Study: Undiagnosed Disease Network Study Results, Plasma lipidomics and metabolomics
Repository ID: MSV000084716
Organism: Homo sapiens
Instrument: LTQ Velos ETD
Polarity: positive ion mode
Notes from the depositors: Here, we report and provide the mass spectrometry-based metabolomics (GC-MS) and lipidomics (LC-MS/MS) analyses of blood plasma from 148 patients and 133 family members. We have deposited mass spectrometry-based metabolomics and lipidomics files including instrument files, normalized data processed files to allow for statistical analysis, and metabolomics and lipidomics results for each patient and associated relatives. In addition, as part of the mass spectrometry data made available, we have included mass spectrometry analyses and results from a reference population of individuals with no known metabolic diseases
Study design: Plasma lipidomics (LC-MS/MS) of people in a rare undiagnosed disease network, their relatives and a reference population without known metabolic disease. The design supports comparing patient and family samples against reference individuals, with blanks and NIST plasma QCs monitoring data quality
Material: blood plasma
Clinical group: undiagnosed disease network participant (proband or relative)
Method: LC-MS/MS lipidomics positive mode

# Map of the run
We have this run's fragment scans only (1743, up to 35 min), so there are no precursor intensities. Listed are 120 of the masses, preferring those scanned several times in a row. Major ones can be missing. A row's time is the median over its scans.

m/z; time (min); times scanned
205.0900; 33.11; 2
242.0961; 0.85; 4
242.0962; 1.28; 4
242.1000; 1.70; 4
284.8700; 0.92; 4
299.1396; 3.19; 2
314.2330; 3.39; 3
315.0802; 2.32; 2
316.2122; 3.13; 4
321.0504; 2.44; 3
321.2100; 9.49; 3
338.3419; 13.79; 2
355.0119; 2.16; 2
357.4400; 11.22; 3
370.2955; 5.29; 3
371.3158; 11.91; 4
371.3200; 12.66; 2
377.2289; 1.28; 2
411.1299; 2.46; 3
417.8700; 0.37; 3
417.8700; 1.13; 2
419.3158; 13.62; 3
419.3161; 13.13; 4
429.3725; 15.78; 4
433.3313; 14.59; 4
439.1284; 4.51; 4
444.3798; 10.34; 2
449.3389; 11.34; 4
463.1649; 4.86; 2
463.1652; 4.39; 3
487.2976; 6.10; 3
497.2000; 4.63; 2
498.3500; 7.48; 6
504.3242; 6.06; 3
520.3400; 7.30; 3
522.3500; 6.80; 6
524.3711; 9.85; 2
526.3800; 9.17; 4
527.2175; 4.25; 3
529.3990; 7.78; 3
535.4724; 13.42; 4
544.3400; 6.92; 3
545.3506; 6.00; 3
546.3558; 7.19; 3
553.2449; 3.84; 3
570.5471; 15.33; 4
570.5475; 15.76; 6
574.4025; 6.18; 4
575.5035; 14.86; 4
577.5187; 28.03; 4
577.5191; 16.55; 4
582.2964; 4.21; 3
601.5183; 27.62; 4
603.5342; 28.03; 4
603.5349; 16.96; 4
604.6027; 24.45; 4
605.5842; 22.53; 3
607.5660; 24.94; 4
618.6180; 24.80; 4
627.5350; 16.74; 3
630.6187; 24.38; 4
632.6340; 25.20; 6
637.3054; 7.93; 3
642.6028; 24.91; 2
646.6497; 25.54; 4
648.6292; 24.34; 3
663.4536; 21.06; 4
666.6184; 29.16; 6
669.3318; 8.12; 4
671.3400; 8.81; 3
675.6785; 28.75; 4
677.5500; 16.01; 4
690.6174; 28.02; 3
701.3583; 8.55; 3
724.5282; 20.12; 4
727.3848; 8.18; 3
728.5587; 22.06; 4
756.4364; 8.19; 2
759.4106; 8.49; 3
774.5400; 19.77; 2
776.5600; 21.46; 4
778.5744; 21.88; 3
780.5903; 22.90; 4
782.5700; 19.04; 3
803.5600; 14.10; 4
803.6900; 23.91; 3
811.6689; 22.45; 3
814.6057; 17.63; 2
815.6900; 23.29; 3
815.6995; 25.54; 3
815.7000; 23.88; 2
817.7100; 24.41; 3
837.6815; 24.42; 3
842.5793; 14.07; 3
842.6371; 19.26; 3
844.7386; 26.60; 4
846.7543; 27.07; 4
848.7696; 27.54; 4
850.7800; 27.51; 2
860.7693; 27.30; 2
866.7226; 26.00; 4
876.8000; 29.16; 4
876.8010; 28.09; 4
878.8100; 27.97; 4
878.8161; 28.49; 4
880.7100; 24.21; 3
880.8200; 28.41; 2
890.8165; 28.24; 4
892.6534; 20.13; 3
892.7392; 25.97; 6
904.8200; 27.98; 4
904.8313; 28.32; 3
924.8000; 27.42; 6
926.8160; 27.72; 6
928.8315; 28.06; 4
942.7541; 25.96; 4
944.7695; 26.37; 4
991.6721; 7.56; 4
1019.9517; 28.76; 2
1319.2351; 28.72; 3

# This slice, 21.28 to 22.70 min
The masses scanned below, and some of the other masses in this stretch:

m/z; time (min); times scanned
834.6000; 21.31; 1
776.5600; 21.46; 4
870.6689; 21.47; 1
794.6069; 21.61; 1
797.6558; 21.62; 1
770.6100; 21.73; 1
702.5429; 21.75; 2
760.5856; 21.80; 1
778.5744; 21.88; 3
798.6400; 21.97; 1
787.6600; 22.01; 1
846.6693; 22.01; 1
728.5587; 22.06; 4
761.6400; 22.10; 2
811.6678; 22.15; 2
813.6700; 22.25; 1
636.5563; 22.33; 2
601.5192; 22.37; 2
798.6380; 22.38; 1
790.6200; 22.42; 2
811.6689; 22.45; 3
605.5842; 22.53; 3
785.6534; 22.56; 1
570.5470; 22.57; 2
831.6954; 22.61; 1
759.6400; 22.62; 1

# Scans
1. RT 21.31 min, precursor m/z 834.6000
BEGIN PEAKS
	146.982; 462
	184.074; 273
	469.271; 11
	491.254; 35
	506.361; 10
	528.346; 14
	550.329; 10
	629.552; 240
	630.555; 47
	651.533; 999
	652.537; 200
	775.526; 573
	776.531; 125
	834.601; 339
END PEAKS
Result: Ion formula probably C46H86NNaO8P+. Confidence 0.59. Likely class: Glycerophospholipids.
Annotated peaks: 146.982: C2H5NaO4P+ | 629.552: C41H73O4+ | 775.526: C43H77NaO8P+ (C3H9N lost) | 834.601: precursor

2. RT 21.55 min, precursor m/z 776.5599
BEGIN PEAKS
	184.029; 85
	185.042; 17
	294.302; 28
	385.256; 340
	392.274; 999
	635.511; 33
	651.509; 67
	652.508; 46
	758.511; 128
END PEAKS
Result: Ion formula probably C45H79NO7P+. This scan alone may not settle the call.

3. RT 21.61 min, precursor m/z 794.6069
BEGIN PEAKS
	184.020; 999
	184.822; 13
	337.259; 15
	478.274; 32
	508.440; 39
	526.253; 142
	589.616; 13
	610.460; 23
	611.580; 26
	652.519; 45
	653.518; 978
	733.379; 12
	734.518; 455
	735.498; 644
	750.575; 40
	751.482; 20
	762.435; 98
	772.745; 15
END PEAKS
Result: Ion formula probably C46H85NO7P+. This scan alone may not settle the call. Some main peaks are unassigned, so the spectrum may be mixed.

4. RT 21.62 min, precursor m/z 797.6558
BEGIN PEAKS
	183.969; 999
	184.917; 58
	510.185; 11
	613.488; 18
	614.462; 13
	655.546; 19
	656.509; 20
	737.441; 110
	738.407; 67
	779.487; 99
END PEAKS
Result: Ion formula probably C46H90N2O6P+. This scan alone may not settle the call. Some main peaks are unassigned, so the spectrum may be mixed.

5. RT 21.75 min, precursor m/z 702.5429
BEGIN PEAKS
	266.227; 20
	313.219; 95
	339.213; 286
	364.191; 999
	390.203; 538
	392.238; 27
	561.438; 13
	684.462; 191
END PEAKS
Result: Composition C39H77NO7P+; not identified further. This scan alone may not settle the call.

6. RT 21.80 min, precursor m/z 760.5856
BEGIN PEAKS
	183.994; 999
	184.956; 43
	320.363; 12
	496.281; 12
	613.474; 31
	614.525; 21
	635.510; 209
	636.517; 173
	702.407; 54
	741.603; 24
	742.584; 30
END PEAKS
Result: Probably PC 34:1, C42H82NO8P, as [M+H]+. This scan alone may not settle the call. Confidence 0.86.

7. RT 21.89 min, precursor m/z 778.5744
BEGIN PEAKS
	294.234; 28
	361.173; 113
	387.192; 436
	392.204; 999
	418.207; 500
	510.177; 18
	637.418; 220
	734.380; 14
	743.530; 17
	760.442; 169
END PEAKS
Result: Composition C45H81NO7P+; not identified further. This scan alone may not settle the call.

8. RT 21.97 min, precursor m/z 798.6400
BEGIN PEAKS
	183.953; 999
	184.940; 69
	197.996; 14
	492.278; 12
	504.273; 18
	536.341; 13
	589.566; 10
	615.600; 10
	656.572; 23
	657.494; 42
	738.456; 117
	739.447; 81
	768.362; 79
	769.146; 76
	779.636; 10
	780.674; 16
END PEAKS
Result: Ion formula probably C46H89NO7P+. This scan alone may not settle the call. Some main peaks are unassigned, so the spectrum may be mixed.

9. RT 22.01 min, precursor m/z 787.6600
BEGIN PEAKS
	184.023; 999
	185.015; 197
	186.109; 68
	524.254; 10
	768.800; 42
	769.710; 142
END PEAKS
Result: Ion formula probably C45H90N2O6P+. The selected precursor is its M+2 isotope peak.

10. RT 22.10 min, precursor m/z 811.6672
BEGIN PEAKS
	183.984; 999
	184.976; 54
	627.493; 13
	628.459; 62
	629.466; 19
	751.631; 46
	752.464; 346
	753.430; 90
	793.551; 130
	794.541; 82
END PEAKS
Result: Ion formula probably C47H92N2O6P+. This scan alone may not settle the call. Some main peaks are unassigned, so the spectrum may be mixed.

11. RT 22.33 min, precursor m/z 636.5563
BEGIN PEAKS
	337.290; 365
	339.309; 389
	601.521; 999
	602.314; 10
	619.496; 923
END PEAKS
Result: Likely formula C39H70O5 ([M+NH4]+, ion C39H74NO5+). Confidence 0.82. Likely class: Glycerolipids.
Annotated peaks: 337.290: C25H37+ | 601.521: C39H69O4+ (H2O + NH3 lost)

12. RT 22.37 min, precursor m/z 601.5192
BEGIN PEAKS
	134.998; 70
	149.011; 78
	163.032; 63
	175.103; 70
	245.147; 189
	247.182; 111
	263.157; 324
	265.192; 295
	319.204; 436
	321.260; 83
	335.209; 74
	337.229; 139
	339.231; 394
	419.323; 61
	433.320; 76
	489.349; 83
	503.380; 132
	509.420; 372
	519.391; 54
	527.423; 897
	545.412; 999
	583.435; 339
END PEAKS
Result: Elutes with scan 11, and together they fit one molecule, C39H70O5, as [M+NH4]+ there and [M+H-H2O]+ here. So this ion is probably C39H69O4+.

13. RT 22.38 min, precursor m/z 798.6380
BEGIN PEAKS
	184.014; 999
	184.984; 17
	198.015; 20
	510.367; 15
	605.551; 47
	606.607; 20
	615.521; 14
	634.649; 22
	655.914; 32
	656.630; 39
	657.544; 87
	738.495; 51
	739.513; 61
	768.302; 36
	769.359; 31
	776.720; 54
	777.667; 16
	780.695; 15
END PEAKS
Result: Ion formula probably C46H89NO7P+. This scan alone may not settle the call. Confidence 0.78.
Annotated peaks: 605.551: C39H73O4+

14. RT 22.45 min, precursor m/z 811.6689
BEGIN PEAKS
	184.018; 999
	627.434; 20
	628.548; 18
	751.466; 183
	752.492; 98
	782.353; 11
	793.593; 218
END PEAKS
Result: Ion formula probably C47H92N2O6P+. This scan alone may not settle the call. Confidence 0.69.

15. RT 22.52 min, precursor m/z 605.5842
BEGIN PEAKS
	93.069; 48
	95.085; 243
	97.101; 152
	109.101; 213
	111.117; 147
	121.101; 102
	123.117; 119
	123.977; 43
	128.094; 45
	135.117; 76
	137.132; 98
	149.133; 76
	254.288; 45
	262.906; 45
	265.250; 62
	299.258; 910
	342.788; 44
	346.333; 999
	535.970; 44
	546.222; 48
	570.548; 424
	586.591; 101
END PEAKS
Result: Mass differences fit H2O + NH3 to 570.548. Low-mass fragments fit 149.133 C11H17+, 137.132 C10H17+, 135.117 C10H15+, 123.117 C9H15+, 121.101 C9H13+, 111.117 C8H15+, 109.101 C8H13+, 97.101 C7H13+, 95.085 C7H11+.

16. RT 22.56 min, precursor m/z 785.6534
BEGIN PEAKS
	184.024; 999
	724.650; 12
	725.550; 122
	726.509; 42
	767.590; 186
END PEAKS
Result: Ion formula probably C45H90N2O6P+.

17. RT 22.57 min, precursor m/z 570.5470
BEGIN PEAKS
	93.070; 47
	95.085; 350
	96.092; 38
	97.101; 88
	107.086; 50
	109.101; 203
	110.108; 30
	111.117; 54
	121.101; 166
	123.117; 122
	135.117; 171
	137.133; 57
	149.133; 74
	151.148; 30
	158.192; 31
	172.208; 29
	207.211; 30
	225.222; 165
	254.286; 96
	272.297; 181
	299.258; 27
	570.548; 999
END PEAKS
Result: Ion formula probably C35H72NO4+. This scan alone may not settle the call. Confidence 0.68.
Annotated peaks: 93.070: C7H9+ | 95.085: C7H11+ | 97.101: C7H13+ | 107.086: C8H11+ | 109.101: C8H13+ | 111.117: C8H15+ | 121.101: C9H13+ | 123.117: C9H15+ | 135.117: C10H15+ | 137.133: C10H17+ | 149.133: C11H17+ | 151.148: C11H19+ | 207.211: C15H27+ | 225.222: C15H29O+ | 299.258: C18H35O3+ | 570.548: precursor

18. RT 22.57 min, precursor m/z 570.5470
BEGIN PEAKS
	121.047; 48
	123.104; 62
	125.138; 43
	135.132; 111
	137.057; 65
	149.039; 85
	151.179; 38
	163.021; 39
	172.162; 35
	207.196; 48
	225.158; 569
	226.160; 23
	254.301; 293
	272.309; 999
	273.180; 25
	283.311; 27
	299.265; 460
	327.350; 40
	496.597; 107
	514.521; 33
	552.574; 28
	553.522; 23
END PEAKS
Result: Ion formula probably C35H72NO4+. This scan alone may not settle the call. Some main peaks are unassigned, so the spectrum may be mixed.

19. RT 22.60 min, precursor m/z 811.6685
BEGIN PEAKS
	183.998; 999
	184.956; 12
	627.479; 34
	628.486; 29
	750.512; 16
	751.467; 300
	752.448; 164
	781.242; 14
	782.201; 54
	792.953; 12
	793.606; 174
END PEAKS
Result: Ion formula probably C47H92N2O6P+. This scan alone may not settle the call. Some main peaks are unassigned, so the spectrum may be mixed.

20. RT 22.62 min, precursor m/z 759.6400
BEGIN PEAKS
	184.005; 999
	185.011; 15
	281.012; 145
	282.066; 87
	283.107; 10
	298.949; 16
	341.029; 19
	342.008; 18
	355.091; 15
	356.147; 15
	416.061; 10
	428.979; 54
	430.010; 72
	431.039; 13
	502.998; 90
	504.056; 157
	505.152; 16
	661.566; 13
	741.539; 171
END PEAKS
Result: Ion formula probably C43H88N2O6P+. This scan alone may not settle the call.

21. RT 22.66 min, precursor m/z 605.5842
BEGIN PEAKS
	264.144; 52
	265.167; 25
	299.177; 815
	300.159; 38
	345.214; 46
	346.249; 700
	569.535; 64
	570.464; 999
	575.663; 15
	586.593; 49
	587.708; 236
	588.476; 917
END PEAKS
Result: Reads as inorganic or metal-containing ion. This scan alone may not settle the call. Confidence 0.78.

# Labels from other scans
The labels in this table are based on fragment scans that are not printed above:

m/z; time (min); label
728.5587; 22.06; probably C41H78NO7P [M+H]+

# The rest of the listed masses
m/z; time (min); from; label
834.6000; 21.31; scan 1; tentatively C46H86NNaO8P+
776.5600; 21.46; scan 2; tentatively C45H79NO7P+
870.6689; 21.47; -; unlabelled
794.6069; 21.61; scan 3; tentatively C46H85NO7P+ (the spectrum may be mixed)
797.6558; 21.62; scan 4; tentatively C46H90N2O6P+ (the spectrum may be mixed)
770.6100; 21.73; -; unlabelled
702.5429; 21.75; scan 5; probably C39H77NO7P+
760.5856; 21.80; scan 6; likely PC 34:1, C42H82NO8P [M+H]+
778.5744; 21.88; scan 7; probably C45H81NO7P+
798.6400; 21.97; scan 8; tentatively C46H89NO7P+ (the spectrum may be mixed)
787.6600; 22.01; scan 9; perhaps an isotope peak of C45H90N2O6P+
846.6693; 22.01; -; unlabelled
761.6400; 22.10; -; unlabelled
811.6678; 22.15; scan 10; tentatively C47H92N2O6P+ (the spectrum may be mixed)
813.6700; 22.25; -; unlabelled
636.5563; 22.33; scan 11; probably C39H70O5 [M+NH4]+
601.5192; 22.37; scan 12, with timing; probably [M+H-H2O]+ of the molecule that gives 636.5563 (C39H70O5)
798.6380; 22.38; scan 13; tentatively C46H89NO7P+
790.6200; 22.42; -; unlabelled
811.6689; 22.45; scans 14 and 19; tentatively C47H92N2O6P+
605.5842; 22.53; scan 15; unlabelled
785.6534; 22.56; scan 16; tentatively C45H90N2O6P+
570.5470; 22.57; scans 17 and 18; tentatively C35H72NO4+
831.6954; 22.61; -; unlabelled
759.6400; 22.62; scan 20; tentatively C43H88N2O6P+

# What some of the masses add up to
- At 22.33 min, 2 masses probably come from one molecule, C39H70O5: 636.5563 [M+NH4]+ and 601.5192 [M+H-H2O]+.